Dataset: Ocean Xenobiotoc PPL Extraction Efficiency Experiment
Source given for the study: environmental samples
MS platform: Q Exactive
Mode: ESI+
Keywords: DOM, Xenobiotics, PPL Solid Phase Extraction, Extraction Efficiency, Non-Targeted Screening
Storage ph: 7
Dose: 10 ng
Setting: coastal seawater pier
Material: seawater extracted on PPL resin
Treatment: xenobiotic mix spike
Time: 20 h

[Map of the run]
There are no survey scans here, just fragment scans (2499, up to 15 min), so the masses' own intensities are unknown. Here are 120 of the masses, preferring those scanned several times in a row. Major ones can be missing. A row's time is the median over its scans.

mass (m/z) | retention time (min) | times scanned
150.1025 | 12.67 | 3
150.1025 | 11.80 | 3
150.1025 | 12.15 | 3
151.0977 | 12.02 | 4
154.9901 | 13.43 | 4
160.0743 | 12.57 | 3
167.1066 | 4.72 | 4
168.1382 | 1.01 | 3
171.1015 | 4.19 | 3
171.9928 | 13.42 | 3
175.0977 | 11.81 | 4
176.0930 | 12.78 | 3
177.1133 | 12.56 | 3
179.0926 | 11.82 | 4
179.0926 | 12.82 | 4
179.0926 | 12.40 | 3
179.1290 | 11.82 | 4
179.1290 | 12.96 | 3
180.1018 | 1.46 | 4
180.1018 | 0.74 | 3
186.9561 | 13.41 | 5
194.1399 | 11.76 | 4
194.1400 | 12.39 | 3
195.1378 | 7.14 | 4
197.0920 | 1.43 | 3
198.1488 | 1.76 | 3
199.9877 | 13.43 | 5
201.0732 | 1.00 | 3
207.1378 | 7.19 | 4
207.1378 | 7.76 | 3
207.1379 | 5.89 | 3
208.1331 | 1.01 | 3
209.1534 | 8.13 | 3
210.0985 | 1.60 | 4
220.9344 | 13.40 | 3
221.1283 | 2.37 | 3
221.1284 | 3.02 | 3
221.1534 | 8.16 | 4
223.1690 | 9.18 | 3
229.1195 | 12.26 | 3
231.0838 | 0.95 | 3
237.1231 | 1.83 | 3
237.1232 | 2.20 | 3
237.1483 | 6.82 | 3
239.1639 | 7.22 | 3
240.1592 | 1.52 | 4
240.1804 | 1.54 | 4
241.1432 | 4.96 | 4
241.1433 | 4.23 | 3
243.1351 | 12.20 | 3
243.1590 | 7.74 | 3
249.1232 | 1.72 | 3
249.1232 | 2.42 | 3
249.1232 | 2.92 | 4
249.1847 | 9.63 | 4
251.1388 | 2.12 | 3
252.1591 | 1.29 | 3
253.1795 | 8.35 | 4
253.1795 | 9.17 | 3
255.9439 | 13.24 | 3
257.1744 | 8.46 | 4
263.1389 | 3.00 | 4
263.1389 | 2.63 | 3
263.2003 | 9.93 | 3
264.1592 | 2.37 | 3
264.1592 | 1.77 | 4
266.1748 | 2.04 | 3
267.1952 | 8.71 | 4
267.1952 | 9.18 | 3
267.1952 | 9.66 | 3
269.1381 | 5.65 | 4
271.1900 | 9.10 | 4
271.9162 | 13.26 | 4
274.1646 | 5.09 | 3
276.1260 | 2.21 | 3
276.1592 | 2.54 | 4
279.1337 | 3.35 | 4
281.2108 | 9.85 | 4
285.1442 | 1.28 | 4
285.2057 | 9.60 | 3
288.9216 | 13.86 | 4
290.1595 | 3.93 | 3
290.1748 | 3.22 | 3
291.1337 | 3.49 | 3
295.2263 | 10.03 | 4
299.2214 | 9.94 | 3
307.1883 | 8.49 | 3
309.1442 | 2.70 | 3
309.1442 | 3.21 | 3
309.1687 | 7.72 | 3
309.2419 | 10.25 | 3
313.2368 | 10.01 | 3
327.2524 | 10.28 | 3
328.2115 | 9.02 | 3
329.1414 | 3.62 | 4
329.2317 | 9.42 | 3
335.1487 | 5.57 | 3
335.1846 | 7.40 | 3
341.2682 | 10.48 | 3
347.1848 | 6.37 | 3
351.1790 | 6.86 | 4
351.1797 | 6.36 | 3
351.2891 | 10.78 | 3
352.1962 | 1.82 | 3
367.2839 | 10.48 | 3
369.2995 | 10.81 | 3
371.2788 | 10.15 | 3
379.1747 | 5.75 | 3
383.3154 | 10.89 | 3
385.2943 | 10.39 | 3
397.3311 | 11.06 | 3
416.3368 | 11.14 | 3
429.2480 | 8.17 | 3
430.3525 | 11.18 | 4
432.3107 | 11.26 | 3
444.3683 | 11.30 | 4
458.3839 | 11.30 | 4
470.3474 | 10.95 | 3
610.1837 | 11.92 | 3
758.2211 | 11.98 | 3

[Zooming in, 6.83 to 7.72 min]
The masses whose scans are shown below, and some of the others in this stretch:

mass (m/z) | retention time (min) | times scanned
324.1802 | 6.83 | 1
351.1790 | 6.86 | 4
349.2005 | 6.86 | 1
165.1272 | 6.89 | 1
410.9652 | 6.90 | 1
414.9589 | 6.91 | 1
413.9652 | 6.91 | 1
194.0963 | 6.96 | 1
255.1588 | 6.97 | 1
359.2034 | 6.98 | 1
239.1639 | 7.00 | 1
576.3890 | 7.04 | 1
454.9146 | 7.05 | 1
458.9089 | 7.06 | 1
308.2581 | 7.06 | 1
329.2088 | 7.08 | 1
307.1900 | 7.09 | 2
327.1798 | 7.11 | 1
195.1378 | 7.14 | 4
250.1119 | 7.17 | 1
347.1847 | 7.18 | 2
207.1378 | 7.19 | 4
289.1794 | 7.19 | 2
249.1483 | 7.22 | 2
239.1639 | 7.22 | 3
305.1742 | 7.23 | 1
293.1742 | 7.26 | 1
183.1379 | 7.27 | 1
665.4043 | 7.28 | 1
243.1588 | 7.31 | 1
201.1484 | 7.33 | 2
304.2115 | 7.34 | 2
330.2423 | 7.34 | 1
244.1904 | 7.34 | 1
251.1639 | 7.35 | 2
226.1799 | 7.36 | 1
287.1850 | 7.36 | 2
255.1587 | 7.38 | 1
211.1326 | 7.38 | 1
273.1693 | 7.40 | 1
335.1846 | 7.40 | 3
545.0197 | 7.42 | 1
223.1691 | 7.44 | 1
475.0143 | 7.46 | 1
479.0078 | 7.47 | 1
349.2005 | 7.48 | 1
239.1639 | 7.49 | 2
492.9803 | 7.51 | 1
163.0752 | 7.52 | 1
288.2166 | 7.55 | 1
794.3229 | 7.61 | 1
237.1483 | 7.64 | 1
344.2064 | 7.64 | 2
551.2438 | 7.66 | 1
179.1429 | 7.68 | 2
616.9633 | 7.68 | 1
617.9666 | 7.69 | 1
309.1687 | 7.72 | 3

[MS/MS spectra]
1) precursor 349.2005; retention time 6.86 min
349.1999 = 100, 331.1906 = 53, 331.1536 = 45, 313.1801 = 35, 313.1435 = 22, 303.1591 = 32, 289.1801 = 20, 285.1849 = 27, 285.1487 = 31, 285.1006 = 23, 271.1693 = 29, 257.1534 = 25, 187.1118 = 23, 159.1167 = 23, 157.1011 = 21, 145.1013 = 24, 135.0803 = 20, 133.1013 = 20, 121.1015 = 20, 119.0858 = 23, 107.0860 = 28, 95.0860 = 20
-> Ion C20H29O5+, likely [M+H]+ of C20H28O5; structure open.
Peaks:
349.1999: precursor
331.1906: C20H27O4+
313.1801: C20H25O3+
303.1591: C18H23O4+
289.1801: C18H25O3+
285.1849: C19H25O2+
285.1487: C18H21O3+
271.1693: C18H23O2+
257.1534: C17H21O2+
187.1118: C13H15O+
159.1167: C12H15+
157.1011: C12H13+
145.1013: C11H13+
135.0803: C9H11O+
119.0858: C9H11+
107.0860: C8H11+
95.0860: C7H11+

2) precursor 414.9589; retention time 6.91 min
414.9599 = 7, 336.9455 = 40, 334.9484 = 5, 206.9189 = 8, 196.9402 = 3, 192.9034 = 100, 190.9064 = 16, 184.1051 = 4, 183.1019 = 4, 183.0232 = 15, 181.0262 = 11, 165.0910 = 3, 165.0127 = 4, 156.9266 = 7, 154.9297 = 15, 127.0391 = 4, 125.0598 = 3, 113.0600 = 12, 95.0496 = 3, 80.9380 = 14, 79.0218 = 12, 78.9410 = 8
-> Reads as inorganic or metal-containing ion.

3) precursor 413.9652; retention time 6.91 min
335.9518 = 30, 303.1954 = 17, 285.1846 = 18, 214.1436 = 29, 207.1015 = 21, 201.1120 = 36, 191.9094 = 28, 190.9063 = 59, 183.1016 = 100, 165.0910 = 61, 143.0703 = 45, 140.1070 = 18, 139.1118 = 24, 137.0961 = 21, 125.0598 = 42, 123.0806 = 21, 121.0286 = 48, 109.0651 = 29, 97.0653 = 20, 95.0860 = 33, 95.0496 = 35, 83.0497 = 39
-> Small ions: 143.0703 C7H11O3+, 140.1070 C8H14NO+, 139.1118 C9H15O+, 137.0961 C9H13O+, 125.0598 C7H9O2+, 109.0651 C7H9O+, 97.0653 C6H9O+, 95.0860 C7H11+, 95.0496 C6H7O+, 83.0497 C5H7O+.

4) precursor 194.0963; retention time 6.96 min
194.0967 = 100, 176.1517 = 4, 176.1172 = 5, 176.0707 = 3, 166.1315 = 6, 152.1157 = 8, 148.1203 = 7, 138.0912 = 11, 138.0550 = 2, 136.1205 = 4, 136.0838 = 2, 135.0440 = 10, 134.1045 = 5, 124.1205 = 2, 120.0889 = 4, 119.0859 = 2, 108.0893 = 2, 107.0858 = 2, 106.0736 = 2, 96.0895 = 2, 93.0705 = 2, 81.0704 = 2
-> Small ions: 119.0859 C9H11+, 93.0705 C7H9+.

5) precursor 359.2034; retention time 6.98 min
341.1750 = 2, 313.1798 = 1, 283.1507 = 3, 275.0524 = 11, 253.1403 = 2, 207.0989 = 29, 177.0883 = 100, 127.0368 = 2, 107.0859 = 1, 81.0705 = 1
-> Composition C14H27N6O5+; not identified further. Class: Organonitrogen compounds.
Peaks:
207.0989: C7H15N2O5+

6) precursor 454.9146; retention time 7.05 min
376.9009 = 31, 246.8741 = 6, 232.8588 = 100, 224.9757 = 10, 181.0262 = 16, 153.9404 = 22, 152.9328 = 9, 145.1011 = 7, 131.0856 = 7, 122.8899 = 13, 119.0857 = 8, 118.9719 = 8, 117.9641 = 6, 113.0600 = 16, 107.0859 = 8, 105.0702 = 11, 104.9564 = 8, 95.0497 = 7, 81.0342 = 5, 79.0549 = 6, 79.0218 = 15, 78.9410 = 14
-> Small ions: 145.1011 C11H13+, 131.0856 C10H11+, 119.0857 C9H11+, 113.0600 C6H9O2+, 107.0859 C8H11+, 105.0702 C8H9+, 95.0497 C6H7O+.

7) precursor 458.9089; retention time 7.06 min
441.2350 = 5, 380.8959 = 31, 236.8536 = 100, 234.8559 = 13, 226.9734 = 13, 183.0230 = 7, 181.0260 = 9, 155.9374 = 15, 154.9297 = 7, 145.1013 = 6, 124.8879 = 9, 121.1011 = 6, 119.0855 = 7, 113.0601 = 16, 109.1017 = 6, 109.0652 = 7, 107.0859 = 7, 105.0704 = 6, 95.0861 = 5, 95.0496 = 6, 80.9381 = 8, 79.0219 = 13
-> Reads as inorganic or metal-containing ion.

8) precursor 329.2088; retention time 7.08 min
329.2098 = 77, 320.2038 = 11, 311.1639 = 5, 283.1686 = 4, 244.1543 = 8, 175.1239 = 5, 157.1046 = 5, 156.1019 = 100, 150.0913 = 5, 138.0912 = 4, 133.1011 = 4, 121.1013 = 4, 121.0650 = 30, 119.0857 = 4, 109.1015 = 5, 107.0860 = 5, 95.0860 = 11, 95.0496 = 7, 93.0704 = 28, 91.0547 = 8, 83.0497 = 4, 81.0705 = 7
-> Small ions: 156.1019 C8H14NO2+, 150.0913 C9H12NO+, 121.0650 C8H9O+, 109.1015 C8H13+, 107.0860 C8H11+, 95.0860 C7H11+, 95.0496 C6H7O+, 93.0704 C7H9+, 91.0547 C7H7+, 81.0705 C6H9+.

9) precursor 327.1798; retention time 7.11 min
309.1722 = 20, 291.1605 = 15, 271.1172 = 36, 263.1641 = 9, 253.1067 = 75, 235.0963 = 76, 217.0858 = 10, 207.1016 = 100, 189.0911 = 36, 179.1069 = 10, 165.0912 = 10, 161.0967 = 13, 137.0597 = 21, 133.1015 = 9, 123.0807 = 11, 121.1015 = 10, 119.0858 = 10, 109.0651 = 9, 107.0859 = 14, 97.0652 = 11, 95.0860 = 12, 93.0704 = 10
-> Ion C17H27O6+, likely [M+H]+ of C17H26O6; structure open.
Peaks:
291.1605: C17H23O4+
271.1172: C13H19O6+
263.1641: C16H23O3+
253.1067: C13H17O5+
207.1016: C12H15O3+
179.1069: C11H15O2+
165.0912: C10H13O2+
161.0967: C11H13O+
137.0597: C8H9O2+
119.0858: C9H11+
109.0651: C7H9O+
107.0859: C8H11+
97.0652: C6H9O+
95.0860: C7H11+
93.0704: C7H9+

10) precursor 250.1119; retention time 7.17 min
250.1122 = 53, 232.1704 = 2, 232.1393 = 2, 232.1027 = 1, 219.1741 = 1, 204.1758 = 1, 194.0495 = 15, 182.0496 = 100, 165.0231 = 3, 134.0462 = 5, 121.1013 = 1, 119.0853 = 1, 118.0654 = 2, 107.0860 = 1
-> [M+H]+ of C11H15N5S; best candidate, uncertain: N-(3-methylbut-2-enyl)-2-methylsulfanyl-7H-purin-6-amine, CSc1nc(NCC=C(C)C)c2[nH]cnc2n1.
Peaks:
250.1122: precursor
194.0495: C7H8N5S+
182.0496: C6H8N5S+
134.0462: C5H4N5+
Ranked candidates for C11H15N5S [M+H]+:
N-(3-methylbut-2-enyl)-2-methylsulfanyl-7H-purin-6-amine, CSc1nc(NCC=C(C)C)c2[nH]cnc2n1 (60%)
none of these (40%)

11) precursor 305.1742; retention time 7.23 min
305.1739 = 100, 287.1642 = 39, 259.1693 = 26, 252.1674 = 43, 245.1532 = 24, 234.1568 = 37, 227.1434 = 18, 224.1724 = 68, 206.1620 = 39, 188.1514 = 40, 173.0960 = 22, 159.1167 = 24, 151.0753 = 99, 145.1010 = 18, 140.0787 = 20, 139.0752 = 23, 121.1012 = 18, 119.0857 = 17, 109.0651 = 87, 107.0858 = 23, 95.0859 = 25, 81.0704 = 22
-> Tentative composition C18H25O4+.
Peaks:
305.1739: precursor
287.1642: C18H23O3+
259.1693: C17H23O2+
245.1532: C16H21O2+
227.1434: C16H19O+
173.0960: C12H13O+
159.1167: C12H15+
151.0753: C9H11O2+
145.1010: C11H13+
139.0752: C8H11O2+
119.0857: C9H11+
109.0651: C7H9O+
107.0858: C8H11+
95.0859: C7H11+
81.0704: C6H9+
Ranked candidates for C18H24O4 [M+H]+:
C=C1CCC(C2CC(=O)OC2=O)C(=O)CCC2C1CC2(C)C (30%)
CC1=CC2C3C(C(C)=C(C)C(=O)C3(C)O)C1(C)C(=O)C2(C)O (5%)
none of these (65%)

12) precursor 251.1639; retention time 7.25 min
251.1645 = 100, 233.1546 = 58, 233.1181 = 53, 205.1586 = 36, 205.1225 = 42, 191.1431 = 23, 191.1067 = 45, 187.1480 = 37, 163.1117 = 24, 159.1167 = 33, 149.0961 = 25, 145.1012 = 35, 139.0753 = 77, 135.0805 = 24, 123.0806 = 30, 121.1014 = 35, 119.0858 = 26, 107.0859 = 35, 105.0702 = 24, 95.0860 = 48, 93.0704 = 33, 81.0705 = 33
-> Ion C15H23O3+, likely [M+H]+ of C15H22O3; structure open.
Peaks:
251.1645: precursor
233.1546: C15H21O2+
205.1586: C14H21O+
205.1225: C13H17O2+
191.1431: C13H19O+
191.1067: C12H15O2+
187.1480: C14H19+
163.1117: C11H15O+
159.1167: C12H15+
149.0961: C10H13O+
145.1012: C11H13+
139.0753: C8H11O2+
135.0805: C9H11O+
119.0858: C9H11+
107.0859: C8H11+
105.0702: C8H9+
95.0860: C7H11+
93.0704: C7H9+
81.0705: C6H9+

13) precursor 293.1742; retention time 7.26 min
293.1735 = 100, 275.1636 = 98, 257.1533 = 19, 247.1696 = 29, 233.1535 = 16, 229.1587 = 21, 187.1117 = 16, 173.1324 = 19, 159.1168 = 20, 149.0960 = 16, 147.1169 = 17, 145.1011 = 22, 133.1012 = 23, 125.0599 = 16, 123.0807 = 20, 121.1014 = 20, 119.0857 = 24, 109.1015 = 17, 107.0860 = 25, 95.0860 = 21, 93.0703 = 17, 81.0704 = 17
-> Neutral losses: H2O to 275.1636, 2 H2O to 257.1533, CH2O2 to 247.1696, CH2O2 + H2O to 229.1587. Small ions: 173.1324 C13H17+, 159.1168 C12H15+, 149.0960 C10H13O+, 147.1169 C11H15+, 145.1011 C11H13+, 125.0599 C7H9O2+, 119.0857 C9H11+, 109.1015 C8H13+, 107.0860 C8H11+, 95.0860 C7H11+, 93.0703 C7H9+, 81.0704 C6H9+.

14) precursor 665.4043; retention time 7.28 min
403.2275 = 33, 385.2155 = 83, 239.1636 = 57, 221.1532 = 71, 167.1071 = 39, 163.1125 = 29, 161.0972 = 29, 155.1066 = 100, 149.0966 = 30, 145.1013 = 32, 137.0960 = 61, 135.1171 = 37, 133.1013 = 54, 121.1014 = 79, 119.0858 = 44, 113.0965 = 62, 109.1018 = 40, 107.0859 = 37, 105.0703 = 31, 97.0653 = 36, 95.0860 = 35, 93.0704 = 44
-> Tentative composition C40H57O8+.
Peaks:
403.2275: C27H31O3+
221.1532: C14H21O2+
167.1071: C10H15O2+
163.1125: C11H15O+
161.0972: C11H13O+
155.1066: C9H15O2+
149.0966: C10H13O+
145.1013: C11H13+
137.0960: C9H13O+
135.1171: C10H15+
119.0858: C9H11+
113.0965: C7H13O+
109.1018: C8H13+
107.0859: C8H11+
105.0703: C8H9+
97.0653: C6H9O+
95.0860: C7H11+
93.0704: C7H9+

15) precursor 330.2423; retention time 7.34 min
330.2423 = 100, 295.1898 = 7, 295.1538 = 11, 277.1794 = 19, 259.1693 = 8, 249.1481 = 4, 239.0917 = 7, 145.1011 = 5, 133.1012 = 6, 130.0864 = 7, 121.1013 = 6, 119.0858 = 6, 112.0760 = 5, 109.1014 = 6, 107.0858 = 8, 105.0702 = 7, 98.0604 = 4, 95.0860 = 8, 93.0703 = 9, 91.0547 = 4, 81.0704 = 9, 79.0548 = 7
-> Tentative composition C21H32NO2+.
Peaks:
330.2423: precursor
259.1693: C17H23O2+
145.1011: C11H13+
130.0864: C6H12NO2+
119.0858: C9H11+
112.0760: C6H10NO+
109.1014: C8H13+
107.0858: C8H11+
105.0702: C8H9+
98.0604: C5H8NO+
95.0860: C7H11+
93.0703: C7H9+
91.0547: C7H7+
81.0704: C6H9+
79.0548: C6H7+

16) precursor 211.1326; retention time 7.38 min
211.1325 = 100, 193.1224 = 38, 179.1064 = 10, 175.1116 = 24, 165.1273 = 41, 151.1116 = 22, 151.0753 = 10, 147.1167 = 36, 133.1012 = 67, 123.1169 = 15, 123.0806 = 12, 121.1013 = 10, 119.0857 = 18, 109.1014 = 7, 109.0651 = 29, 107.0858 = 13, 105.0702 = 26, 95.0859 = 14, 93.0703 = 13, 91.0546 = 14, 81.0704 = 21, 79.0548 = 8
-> Tentatively Jasmonic acid, CCC=CCC1C(=O)CCC1CC(=O)O or a related isomer (C12H18O3, [M+H]+).
Peaks:
211.1325: precursor
193.1224: C12H17O2+
179.1064: C11H15O2+
175.1116: C12H15O+
165.1273: C11H17O+
151.1116: C10H15O+
151.0753: C9H11O2+
147.1167: C11H15+
123.1169: C9H15+
119.0857: C9H11+
109.1014: C8H13+
109.0651: C7H9O+
107.0858: C8H11+
105.0702: C8H9+
95.0859: C7H11+
93.0703: C7H9+
91.0546: C7H7+
81.0704: C6H9+
79.0548: C6H7+
Ranked candidates for C12H18O3 [M+H]+:
Jasmonic acid, CCC=CCC1C(=O)CCC1CC(=O)O (40%)
none of these (60%)

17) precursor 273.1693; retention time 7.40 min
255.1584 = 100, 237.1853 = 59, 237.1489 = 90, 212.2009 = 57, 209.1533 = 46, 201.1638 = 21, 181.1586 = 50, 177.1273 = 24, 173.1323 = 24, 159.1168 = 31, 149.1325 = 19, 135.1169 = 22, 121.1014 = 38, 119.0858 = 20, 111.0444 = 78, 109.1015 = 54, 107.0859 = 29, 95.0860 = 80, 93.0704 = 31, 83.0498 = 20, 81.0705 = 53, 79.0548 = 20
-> Ion C14H25O5+, likely [M+H]+ of C14H24O5; structure open.
Peaks:
237.1489: C14H21O3+
209.1533: C13H21O2+
181.1586: C12H21O+
177.1273: C12H17O+
173.1323: C13H17+
159.1168: C12H15+
149.1325: C11H17+
135.1169: C10H15+
119.0858: C9H11+
111.0444: C6H7O2+
109.1015: C8H13+
107.0859: C8H11+
95.0860: C7H11+
93.0704: C7H9+
83.0498: C5H7O+
81.0705: C6H9+
79.0548: C6H7+

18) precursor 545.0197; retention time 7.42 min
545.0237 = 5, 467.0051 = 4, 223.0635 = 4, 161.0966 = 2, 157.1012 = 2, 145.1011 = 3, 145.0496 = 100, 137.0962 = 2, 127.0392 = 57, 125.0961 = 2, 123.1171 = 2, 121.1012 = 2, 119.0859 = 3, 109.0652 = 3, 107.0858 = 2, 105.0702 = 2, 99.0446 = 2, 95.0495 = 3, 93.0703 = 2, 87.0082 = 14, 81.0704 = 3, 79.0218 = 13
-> Small ions: 145.0496 C6H9O4+, 127.0392 C6H7O3+, 87.0082 C3H3O3+.

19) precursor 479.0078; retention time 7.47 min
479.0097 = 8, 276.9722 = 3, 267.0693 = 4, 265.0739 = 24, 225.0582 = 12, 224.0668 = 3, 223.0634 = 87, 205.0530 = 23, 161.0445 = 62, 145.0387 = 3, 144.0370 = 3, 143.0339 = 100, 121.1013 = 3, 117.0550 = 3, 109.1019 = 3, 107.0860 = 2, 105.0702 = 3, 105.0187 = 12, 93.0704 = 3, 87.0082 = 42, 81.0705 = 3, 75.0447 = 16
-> Small ions: 161.0445 C6H9O5+, 143.0339 C6H7O4+, 105.0187 C3H5O4+, 87.0082 C3H3O3+, 75.0447 C3H7O2+. Tentative formulas, best first: C19H16BrN2O8+ 0.13.

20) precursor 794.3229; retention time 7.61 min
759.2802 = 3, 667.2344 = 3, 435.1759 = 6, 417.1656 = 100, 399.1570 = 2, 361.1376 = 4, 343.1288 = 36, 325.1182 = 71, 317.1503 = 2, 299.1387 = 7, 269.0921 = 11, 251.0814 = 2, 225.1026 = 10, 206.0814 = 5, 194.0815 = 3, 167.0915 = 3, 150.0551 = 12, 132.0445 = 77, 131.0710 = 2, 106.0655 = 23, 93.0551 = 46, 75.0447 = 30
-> Tentative composition C39H48N5O13+.
Peaks:
343.1288: C18H19N2O5+
325.1182: C18H17N2O4+
299.1387: C17H19N2O3+
269.0921: C15H13N2O3+
225.1026: C14H13N2O+
206.0814: C11H12NO3+
150.0551: C8H8NO2+
132.0445: C8H6NO+
106.0655: C7H8N+
93.0551: C3H9O3+
75.0447: C3H7O2+

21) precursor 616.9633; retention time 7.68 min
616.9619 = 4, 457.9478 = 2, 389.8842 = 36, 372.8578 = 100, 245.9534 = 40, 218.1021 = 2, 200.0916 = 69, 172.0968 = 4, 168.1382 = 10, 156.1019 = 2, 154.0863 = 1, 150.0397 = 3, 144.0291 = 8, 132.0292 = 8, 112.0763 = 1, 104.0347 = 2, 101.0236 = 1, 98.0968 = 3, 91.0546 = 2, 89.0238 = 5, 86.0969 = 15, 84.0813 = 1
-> Small ions: 168.1382 C10H18NO+, 144.0291 C5H6NO4+, 86.0969 C5H12N+.

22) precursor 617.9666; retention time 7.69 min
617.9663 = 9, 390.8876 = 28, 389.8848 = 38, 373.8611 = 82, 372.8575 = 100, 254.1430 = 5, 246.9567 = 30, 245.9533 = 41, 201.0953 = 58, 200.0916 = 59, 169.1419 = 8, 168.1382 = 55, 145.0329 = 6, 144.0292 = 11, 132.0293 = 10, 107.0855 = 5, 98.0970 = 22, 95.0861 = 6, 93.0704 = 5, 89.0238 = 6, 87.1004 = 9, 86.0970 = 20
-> Small ions: 168.1382 C10H18NO+, 144.0292 C5H6NO4+, 107.0855 C8H11+, 98.0970 C6H12N+, 95.0861 C7H11+, 89.0238 C3H5O3+, 86.0970 C5H12N+.

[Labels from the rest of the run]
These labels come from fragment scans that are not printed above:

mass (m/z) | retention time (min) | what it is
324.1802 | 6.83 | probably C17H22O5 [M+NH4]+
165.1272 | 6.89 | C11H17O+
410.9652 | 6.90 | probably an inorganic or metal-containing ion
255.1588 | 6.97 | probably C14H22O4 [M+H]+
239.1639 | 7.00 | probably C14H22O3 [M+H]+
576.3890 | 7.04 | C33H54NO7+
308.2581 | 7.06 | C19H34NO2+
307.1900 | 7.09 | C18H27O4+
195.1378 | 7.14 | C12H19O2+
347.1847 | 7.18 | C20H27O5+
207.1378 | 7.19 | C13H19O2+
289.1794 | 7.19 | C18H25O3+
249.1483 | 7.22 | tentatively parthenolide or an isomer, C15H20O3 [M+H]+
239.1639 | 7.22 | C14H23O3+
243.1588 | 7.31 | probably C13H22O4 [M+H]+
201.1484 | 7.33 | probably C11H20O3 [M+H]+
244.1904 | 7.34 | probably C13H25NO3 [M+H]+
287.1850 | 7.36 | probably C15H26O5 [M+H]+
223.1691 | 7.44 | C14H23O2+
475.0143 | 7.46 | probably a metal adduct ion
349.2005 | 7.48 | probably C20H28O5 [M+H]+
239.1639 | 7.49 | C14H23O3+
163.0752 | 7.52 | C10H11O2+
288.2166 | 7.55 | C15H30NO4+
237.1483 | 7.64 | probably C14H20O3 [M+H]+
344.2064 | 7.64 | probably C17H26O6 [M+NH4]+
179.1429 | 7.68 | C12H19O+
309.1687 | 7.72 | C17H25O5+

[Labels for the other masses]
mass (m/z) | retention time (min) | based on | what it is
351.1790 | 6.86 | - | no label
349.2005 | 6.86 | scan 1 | probably C20H28O5 [M+H]+
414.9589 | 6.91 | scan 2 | probably an inorganic or metal-containing ion
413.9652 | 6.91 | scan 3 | no label
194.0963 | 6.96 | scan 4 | no label
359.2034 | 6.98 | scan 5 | C14H27N6O5+
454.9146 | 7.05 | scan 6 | no label
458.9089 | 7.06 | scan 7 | probably an inorganic or metal-containing ion
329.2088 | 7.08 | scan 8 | no label
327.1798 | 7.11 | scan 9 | probably C17H26O6 [M+H]+
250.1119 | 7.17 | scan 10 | tentatively N-(3-methylbut-2-enyl)-2-methylsulfanyl-7H-purin-6-amine, C11H15N5S [M+H]+
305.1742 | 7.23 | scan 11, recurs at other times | tentatively C18H25O4+ (perhaps background, or a peak's tail)
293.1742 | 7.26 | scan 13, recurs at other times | no label (perhaps background, or a peak's tail)
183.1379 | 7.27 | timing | probably [M+H-H2O]+ of the molecule that gives 201.1484 (C11H20O3)
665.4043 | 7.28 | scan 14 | tentatively C40H57O8+
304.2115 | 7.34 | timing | probably [M+NH4]+ of the molecule that gives 287.1850 (C15H26O5)
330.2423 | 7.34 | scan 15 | tentatively C21H32NO2+
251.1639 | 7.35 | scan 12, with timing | probably [M+H-2H2O]+ of the molecule that gives 287.1850 (C15H26O5)
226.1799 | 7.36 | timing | probably [M+H-H2O]+ of the molecule that gives 244.1904 (C13H25NO3)
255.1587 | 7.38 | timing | probably [M+H-H2O]+ of the molecule that gives 273.1693 (C14H24O5)
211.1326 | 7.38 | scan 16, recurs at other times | tentatively Jasmonic acid or an isomer, C12H18O3 [M+H]+ (perhaps background, or a peak's tail)
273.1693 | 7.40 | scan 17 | probably C14H24O5 [M+H]+
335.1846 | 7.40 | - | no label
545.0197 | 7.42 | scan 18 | no label
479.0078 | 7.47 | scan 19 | no label
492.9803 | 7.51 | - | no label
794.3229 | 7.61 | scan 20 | tentatively C39H48N5O13+
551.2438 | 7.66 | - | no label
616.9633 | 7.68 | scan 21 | no label
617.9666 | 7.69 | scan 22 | no label

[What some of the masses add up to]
- At 7.33 min, 2 masses probably come from one molecule, C11H20O3: 201.1484 [M+H]+ and 183.1379 [M+H-H2O]+.
- At 7.34 min, 2 masses probably come from one molecule, C13H25NO3: 244.1904 [M+H]+ and 226.1799 [M+H-H2O]+.
- At 7.36 min, 3 masses probably come from one molecule, C15H26O5: 287.1850 [M+H]+, 304.2115 [M+NH4]+ and 251.1639 [M+H-2H2O]+.
- At 7.40 min, 2 masses probably come from one molecule, C14H24O5: 273.1693 [M+H]+ and 255.1587 [M+H-H2O]+.